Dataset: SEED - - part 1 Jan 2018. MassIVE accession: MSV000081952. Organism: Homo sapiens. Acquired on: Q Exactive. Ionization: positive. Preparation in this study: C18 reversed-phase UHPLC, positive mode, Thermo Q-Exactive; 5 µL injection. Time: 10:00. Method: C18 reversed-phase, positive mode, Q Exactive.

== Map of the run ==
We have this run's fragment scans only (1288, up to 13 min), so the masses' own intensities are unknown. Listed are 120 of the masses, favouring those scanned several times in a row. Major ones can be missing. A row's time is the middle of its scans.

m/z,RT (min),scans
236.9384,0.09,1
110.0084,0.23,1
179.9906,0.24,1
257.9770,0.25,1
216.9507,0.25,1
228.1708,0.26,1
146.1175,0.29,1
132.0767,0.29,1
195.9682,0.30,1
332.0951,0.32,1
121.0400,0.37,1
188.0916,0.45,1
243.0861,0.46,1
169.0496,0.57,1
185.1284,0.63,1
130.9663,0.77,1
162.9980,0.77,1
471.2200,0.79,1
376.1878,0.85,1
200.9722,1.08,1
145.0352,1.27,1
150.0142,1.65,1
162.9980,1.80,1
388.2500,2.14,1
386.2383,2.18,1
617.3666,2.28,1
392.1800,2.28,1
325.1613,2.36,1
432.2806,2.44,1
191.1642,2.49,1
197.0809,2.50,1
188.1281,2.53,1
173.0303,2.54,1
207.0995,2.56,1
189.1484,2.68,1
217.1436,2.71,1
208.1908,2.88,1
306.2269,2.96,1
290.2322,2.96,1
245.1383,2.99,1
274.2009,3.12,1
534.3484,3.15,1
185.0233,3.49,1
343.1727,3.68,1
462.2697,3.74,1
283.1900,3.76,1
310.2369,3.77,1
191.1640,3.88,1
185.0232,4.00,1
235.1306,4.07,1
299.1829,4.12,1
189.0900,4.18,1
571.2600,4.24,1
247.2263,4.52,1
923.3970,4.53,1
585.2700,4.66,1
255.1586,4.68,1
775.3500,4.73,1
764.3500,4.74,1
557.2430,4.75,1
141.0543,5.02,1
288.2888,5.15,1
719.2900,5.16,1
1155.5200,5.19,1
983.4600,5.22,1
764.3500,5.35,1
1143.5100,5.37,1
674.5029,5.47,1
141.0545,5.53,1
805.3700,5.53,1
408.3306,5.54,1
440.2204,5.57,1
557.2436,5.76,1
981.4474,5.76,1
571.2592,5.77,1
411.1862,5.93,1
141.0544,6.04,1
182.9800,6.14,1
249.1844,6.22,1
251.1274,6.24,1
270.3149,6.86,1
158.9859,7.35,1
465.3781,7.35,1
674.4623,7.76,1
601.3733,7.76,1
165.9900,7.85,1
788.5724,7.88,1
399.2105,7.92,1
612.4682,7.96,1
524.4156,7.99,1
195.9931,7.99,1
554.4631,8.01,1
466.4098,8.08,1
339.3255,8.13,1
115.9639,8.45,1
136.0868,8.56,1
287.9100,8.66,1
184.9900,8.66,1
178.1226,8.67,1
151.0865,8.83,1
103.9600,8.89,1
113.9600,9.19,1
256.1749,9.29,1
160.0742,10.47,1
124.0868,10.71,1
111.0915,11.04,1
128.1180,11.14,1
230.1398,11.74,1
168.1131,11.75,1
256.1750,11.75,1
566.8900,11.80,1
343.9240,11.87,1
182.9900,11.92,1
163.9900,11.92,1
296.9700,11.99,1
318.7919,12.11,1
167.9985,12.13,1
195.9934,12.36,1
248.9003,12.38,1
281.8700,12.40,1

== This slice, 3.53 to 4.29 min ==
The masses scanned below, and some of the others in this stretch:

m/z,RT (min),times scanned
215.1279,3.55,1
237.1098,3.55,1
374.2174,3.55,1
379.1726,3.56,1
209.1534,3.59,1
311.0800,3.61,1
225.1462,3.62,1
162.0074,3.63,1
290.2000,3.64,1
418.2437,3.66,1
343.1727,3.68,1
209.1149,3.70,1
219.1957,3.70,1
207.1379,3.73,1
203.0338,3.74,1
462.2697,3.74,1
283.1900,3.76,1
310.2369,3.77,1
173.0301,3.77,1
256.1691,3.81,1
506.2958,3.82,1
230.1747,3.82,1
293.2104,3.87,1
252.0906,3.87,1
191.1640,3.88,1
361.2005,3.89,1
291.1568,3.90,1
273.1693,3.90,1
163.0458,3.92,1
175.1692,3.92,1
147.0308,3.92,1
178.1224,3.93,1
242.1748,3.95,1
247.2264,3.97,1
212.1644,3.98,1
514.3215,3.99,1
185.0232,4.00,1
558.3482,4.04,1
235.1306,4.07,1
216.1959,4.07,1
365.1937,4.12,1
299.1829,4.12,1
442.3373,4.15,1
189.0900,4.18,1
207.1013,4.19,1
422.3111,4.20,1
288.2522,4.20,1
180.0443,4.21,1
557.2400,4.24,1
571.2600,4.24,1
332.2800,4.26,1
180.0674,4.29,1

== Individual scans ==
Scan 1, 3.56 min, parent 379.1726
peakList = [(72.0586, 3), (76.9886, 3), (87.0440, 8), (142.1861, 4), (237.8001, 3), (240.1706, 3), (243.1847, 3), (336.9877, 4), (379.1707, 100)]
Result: The ion is C18H28NaO7+. Another ion of the same compound would help confirm this.

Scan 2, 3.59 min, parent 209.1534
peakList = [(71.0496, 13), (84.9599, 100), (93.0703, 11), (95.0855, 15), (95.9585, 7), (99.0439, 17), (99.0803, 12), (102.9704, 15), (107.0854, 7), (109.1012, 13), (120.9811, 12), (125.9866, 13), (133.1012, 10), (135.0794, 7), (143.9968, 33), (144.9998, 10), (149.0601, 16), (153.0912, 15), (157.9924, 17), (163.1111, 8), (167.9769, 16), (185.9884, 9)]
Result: The ion is C13H21O2+. Another ion of the same compound would help confirm this. Some main peaks are unassigned, so the spectrum may be mixed.

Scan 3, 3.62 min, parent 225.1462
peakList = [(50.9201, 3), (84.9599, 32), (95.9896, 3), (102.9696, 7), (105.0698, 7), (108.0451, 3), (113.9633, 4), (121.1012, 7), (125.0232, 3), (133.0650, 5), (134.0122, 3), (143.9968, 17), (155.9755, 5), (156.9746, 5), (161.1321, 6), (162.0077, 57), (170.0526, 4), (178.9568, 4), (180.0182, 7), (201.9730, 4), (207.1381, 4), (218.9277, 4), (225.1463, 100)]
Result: By mass alone: 161.1321 C12H17+. No confident formula. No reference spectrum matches.

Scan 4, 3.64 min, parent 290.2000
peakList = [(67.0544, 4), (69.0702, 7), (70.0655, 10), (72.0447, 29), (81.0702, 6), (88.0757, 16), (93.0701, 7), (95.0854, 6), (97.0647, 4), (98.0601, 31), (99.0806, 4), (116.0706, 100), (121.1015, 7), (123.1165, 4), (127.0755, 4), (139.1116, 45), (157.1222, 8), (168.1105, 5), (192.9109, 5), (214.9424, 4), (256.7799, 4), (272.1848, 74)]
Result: By mass alone: 95.0854 C7H11+, 88.0757 C4H10NO+, 81.0702 C6H9+, 72.0447 C3H6NO+, 70.0655 C4H8N+, 69.0702 C5H9+. No confident formula. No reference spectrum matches.

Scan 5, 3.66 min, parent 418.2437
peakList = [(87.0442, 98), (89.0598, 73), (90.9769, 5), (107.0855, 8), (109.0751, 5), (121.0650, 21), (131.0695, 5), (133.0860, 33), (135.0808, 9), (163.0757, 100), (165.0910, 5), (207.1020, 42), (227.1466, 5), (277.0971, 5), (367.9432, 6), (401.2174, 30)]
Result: C20H36NO8+; most likely C20H32O8 as [M+NH4]+. No structure assigned.
Fragment ions:
87.0442: C4H7O2+
89.0598: C4H9O2+
107.0855: C8H11+
121.0650: C8H9O+
131.0695: C6H11O3+
133.0860: C6H13O3+
135.0808: C9H11O+
163.0757: C10H11O2+
165.0910: C10H13O2+
207.1020: C12H15O3+
401.2174: C20H33O8+

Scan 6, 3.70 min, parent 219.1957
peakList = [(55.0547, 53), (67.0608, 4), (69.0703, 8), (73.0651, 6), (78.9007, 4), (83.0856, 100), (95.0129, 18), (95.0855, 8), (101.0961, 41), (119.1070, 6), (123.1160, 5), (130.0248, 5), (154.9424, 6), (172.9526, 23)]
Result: The ion is C12H27O3+.
Fragment ions:
55.0547: C4H7+
69.0703: C5H9+
73.0651: C4H9O+
83.0856: C6H11+
95.0855: C7H11+
101.0961: C6H13O+
119.1070: C6H15O2+
123.1160: C9H15+

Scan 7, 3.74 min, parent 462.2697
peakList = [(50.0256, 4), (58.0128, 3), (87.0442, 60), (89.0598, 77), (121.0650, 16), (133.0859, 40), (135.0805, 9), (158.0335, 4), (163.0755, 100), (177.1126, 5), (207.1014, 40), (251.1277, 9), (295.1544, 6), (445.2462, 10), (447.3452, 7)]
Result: C22H40NO9+; most likely C22H36O9 as [M+NH4]+. No structure assigned.
Fragment ions:
87.0442: C4H7O2+
89.0598: C4H9O2+
121.0650: C8H9O+
133.0859: C6H13O3+
135.0805: C9H11O+
163.0755: C10H11O2+
177.1126: C8H17O4+
207.1014: C12H15O3+
251.1277: C14H19O4+

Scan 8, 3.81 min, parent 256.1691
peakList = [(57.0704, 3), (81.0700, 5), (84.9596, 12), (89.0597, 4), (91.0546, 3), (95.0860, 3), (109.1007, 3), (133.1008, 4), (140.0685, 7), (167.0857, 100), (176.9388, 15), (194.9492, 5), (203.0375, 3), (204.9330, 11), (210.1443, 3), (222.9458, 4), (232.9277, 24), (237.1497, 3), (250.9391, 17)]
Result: The ion is C17H22NO+.
Fragment ions:
81.0700: C6H9+
133.1008: C10H13+
167.0857: C13H11+

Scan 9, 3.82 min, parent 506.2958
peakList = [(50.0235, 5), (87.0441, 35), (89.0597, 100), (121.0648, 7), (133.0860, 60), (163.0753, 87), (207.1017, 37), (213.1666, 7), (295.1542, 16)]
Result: Tentatively CC(=O)c1ccc(OCCOCCOCCOCCOCCOCCOCCOCCO)cc1 or a related isomer (C24H40O10, [M+NH4]+).
Fragment ions:
87.0441: C4H7O2+
89.0597: C4H9O2+
121.0648: C8H9O+
133.0860: C6H13O3+
163.0753: C10H11O2+
207.1017: C12H15O3+
Candidates for C24H40O10 [M+NH4]+, with the chance of each:
31% CC(=O)c1ccc(OCCOCCOCCOCCOCCOCCOCCOCCO)cc1
69% something else

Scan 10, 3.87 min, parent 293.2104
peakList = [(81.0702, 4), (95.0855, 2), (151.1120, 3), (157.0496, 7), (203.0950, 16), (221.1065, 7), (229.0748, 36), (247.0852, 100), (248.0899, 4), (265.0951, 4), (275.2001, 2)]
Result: Ion formula probably C18H29O3+. Another ion of the same compound would help confirm this. Some main peaks are unassigned, so the spectrum may be mixed.

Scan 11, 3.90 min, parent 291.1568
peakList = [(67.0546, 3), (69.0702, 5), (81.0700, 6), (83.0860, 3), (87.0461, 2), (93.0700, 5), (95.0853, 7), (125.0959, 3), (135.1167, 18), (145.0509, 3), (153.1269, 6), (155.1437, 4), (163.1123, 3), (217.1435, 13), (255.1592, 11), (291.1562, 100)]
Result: Ion formula probably C15H24NaO4+.
Fragment ions:
67.0546: C5H7+
69.0702: C5H9+
81.0700: C6H9+
83.0860: C6H11+
93.0700: C7H9+
95.0853: C7H11+
125.0959: C8H13O+
135.1167: C10H15+
153.1269: C10H17O+
155.1437: C10H19O+
163.1123: C11H15O+
217.1435: C11H21O4+
255.1592: C14H23O4+
291.1562: precursor

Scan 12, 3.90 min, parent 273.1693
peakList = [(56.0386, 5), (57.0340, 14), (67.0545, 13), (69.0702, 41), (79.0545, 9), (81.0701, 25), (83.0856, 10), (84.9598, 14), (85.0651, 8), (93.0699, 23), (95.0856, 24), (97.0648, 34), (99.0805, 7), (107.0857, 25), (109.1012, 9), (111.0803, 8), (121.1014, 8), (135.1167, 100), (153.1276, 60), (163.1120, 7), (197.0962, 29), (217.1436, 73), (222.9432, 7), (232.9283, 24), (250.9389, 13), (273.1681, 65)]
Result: C14H25O5+; most likely C14H24O5 as [M+H]+. No structure assigned.
Fragment ions:
57.0340: C3H5O+
67.0545: C5H7+
69.0702: C5H9+
79.0545: C6H7+
81.0701: C6H9+
83.0856: C6H11+
85.0651: C5H9O+
93.0699: C7H9+
95.0856: C7H11+
97.0648: C6H9O+
99.0805: C6H11O+
107.0857: C8H11+
109.1012: C8H13+
111.0803: C7H11O+
121.1014: C9H13+
135.1167: C10H15+
153.1276: C10H17O+
163.1120: C11H15O+
217.1436: C11H21O4+
273.1681: precursor

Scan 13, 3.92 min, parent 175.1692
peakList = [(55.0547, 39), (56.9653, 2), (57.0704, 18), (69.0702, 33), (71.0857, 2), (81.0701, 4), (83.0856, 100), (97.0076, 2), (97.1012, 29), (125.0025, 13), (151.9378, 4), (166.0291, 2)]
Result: C10H23O2+; most likely C10H22O2 as [M+H]+. No structure assigned.
Fragment ions:
55.0547: C4H7+
57.0704: C4H9+
69.0702: C5H9+
81.0701: C6H9+
83.0856: C6H11+
97.1012: C7H13+
Candidates for C10H22O2 [M+H]+, with the chance of each:
7% 1,10-Decanediol, OCCCCCCCCCCO
4% 3,7-dimethyloctane-1,7-diol, CC(CCO)CCCC(C)(C)O
89% something else

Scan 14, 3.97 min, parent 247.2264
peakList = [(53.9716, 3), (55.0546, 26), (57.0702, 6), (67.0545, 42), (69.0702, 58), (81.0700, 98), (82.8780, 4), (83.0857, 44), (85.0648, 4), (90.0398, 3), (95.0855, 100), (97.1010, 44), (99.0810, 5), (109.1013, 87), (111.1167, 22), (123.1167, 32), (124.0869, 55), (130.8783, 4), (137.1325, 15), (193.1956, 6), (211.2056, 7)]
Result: C14H31O3+; most likely C14H30O3 as [M+H]+. No structure assigned. Class: Fatty Acyls.
Fragment ions:
55.0546: C4H7+
57.0702: C4H9+
67.0545: C5H7+
69.0702: C5H9+
81.0700: C6H9+
83.0857: C6H11+
85.0648: C5H9O+
95.0855: C7H11+
97.1010: C7H13+
99.0810: C6H11O+
109.1013: C8H13+
111.1167: C8H15+
123.1167: C9H15+
193.1956: C14H25+
211.2056: C14H27O+
Candidates for C14H30O3 [M+H]+, with the chance of each:
8% OCCCCCCCC(O)CCCCCCO (in silico)
5% tetradecane-1,4,14-triol, OCCCCCCCCCCC(O)CCCO
4% OCCCCCCCCC(O)CCCCCO (in silico)
4% tetradecane-1,3,14-triol, OCCCCCCCCCCCC(O)CCO
4% tetradecane-1,12,13-triol, CC(O)C(O)CCCCCCCCCCCO
75% something else

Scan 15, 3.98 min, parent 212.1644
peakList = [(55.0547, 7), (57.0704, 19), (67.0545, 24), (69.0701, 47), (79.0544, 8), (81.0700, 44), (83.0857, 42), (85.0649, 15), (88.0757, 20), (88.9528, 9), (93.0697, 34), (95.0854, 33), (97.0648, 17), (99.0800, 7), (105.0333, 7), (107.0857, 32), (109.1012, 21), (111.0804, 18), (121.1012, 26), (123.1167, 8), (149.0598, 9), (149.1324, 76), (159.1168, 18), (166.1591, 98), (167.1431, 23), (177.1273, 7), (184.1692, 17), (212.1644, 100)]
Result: The ion is C12H22NO2+.
Fragment ions:
55.0547: C4H7+
57.0704: C4H9+
67.0545: C5H7+
69.0701: C5H9+
79.0544: C6H7+
81.0700: C6H9+
83.0857: C6H11+
85.0649: C5H9O+
88.0757: C4H10NO+
93.0697: C7H9+
95.0854: C7H11+
97.0648: C6H9O+
99.0800: C6H11O+
105.0333: C7H5O+
107.0857: C8H11+
109.1012: C8H13+
111.0804: C7H11O+
121.1012: C9H13+
123.1167: C9H15+
149.1324: C11H17+
159.1168: C12H15+
166.1591: C11H20N+
167.1431: C11H19O+
177.1273: C12H17O+
184.1692: C11H22NO+
212.1644: precursor

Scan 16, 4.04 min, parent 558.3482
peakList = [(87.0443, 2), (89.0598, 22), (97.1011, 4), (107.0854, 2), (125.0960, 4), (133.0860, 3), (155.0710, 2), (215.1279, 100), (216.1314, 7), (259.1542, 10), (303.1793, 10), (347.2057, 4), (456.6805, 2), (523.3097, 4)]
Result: C25H52NO12+; most likely C25H48O12 as [M+NH4]+. No structure assigned.
Fragment ions:
89.0598: C4H9O2+
125.0960: C8H13O+
215.1279: C11H19O4+
259.1542: C13H23O5+
303.1793: C15H27O6+
Candidates for C25H48O12 [M+NH4]+, with the chance of each:
13% O=C(O)CCCCCCCC(=O)OCCOCCOCCOCCOCCOCCOCCOCCO (in silico)
9% O=C(CCCCCCCC(=O)OCCOCCOCCOCCO)OCCOCCOCCOCCO (in silico)
78% something else

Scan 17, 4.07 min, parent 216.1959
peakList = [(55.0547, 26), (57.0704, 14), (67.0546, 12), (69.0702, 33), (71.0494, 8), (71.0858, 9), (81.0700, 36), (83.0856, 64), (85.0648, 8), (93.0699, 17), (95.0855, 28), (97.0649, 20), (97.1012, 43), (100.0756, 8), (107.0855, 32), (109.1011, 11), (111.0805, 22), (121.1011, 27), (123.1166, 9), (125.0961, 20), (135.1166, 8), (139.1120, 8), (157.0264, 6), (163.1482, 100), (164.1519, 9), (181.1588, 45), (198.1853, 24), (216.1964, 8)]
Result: The ion is C12H26NO2+.
Fragment ions:
55.0547: C4H7+
57.0704: C4H9+
67.0546: C5H7+
69.0702: C5H9+
71.0494: C4H7O+
71.0858: C5H11+
81.0700: C6H9+
83.0856: C6H11+
85.0648: C5H9O+
93.0699: C7H9+
95.0855: C7H11+
97.0649: C6H9O+
97.1012: C7H13+
100.0756: C5H10NO+
107.0855: C8H11+
109.1011: C8H13+
111.0805: C7H11O+
121.1011: C9H13+
123.1166: C9H15+
135.1166: C10H15+
139.1120: C9H15O+
163.1482: C12H19+
181.1588: C12H21O+
198.1853: C12H24NO+
216.1964: precursor

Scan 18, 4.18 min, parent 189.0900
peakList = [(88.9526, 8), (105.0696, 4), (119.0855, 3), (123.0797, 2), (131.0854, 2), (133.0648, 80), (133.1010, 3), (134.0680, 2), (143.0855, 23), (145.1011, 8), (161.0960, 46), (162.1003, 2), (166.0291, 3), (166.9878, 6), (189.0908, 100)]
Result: C12H13O2+; most likely C12H12O2 as [M+H]+. No structure assigned.
Fragment ions:
105.0696: C8H9+
133.0648: C9H9O+
143.0855: C11H11+
145.1011: C11H13+
161.0960: C11H13O+
189.0908: precursor

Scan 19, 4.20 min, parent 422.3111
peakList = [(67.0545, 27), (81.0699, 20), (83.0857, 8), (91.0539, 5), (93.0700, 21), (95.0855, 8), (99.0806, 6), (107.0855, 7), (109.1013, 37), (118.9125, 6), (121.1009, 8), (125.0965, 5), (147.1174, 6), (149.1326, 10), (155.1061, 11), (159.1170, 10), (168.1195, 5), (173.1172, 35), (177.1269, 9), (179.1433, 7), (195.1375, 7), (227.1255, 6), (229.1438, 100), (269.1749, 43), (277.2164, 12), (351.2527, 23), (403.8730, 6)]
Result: Likely the lipid MG 18:1;O3 (C21H40O7, [M+NH4]+).
Fragment ions:
67.0545: C5H7+
81.0699: C6H9+
83.0857: C6H11+
91.0539: C7H7+
93.0700: C7H9+
95.0855: C7H11+
99.0806: C6H11O+
107.0855: C8H11+
109.1013: C8H13+
121.1009: C9H13+
125.0965: C8H13O+
147.1174: C11H15+
149.1326: C11H17+
155.1061: C9H15O2+
159.1170: C12H15+
173.1172: C9H17O3+
177.1269: C12H17O+
179.1433: C12H19O+
195.1375: C12H19O2+
229.1438: C12H21O4+
277.2164: C18H29O2+
351.2527: C21H35O4+

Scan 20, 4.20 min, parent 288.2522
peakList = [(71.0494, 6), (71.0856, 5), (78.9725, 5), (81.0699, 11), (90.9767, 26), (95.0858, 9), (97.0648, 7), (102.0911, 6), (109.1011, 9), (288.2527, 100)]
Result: By mass alone: 81.0699 C6H9+, 71.0856 C5H11+, 71.0494 C4H7O+. No confident formula. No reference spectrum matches.

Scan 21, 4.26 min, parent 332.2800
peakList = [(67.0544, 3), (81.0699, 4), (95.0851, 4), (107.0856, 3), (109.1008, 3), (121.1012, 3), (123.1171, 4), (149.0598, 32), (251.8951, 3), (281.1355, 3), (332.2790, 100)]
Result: C18H38NO4+; most likely C18H34O4 as [M+NH4]+. No structure assigned.

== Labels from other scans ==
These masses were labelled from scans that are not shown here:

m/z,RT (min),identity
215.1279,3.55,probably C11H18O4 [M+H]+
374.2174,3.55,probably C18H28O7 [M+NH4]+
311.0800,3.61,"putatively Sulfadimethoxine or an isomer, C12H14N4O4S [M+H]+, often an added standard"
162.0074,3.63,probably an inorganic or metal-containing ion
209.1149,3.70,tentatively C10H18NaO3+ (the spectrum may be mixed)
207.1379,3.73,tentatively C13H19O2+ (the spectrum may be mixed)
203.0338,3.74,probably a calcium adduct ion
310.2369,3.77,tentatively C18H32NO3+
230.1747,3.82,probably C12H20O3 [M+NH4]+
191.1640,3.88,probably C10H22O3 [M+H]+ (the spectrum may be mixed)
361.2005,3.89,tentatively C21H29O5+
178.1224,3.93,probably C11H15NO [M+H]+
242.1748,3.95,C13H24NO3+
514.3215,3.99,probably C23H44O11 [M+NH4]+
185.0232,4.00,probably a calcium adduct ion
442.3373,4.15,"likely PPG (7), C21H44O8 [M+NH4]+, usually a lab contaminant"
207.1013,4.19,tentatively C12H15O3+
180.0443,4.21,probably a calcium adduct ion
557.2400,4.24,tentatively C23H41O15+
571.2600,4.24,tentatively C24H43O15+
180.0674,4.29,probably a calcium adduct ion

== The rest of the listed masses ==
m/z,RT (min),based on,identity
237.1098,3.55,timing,probably [M+Na]+ of the molecule that gives 215.1279 (C11H18O4)
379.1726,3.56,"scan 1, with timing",probably [M+Na]+ of the molecule that gives 374.2174 (C18H28O7)
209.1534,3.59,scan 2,probably C13H21O2+ (the spectrum may be mixed)
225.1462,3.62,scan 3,unknown
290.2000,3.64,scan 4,unknown
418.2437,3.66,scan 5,probably C20H32O8 [M+NH4]+
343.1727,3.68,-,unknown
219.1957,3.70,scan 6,C12H27O3+
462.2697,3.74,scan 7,probably C22H36O9 [M+NH4]+
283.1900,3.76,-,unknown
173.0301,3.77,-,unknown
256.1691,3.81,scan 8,C17H22NO+
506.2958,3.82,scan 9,"tentatively CC(=O)c1ccc(OCCOCCOCCOCCOCCOCCOCCOCCO)cc1 or an isomer, C24H40O10 [M+NH4]+, usually a lab contaminant"
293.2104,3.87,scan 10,tentatively C18H29O3+ (the spectrum may be mixed)
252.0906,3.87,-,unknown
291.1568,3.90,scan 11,tentatively C15H24NaO4+
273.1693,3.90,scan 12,probably C14H24O5 [M+H]+
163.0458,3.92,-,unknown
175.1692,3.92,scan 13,probably C10H22O2 [M+H]+
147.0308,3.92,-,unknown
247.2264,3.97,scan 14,probably C14H30O3 [M+H]+
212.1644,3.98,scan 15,C12H22NO2+
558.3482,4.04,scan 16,probably C25H48O12 [M+NH4]+
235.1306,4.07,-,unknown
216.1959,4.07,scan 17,C12H26NO2+
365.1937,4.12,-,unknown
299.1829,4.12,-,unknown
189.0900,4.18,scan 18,probably C12H12O2 [M+H]+
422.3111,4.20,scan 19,"likely MG 18:1;O3, C21H40O7 [M+NH4]+"
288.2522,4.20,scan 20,unknown
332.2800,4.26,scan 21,probably C18H34O4 [M+NH4]+

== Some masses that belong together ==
- At 3.55 min, 2 masses probably come from one molecule, C11H18O4: 215.1279 [M+H]+ and 237.1098 [M+Na]+.
- At 3.55 min, 2 masses probably come from one molecule, C18H28O7: 374.2174 [M+NH4]+ and 379.1726 [M+Na]+.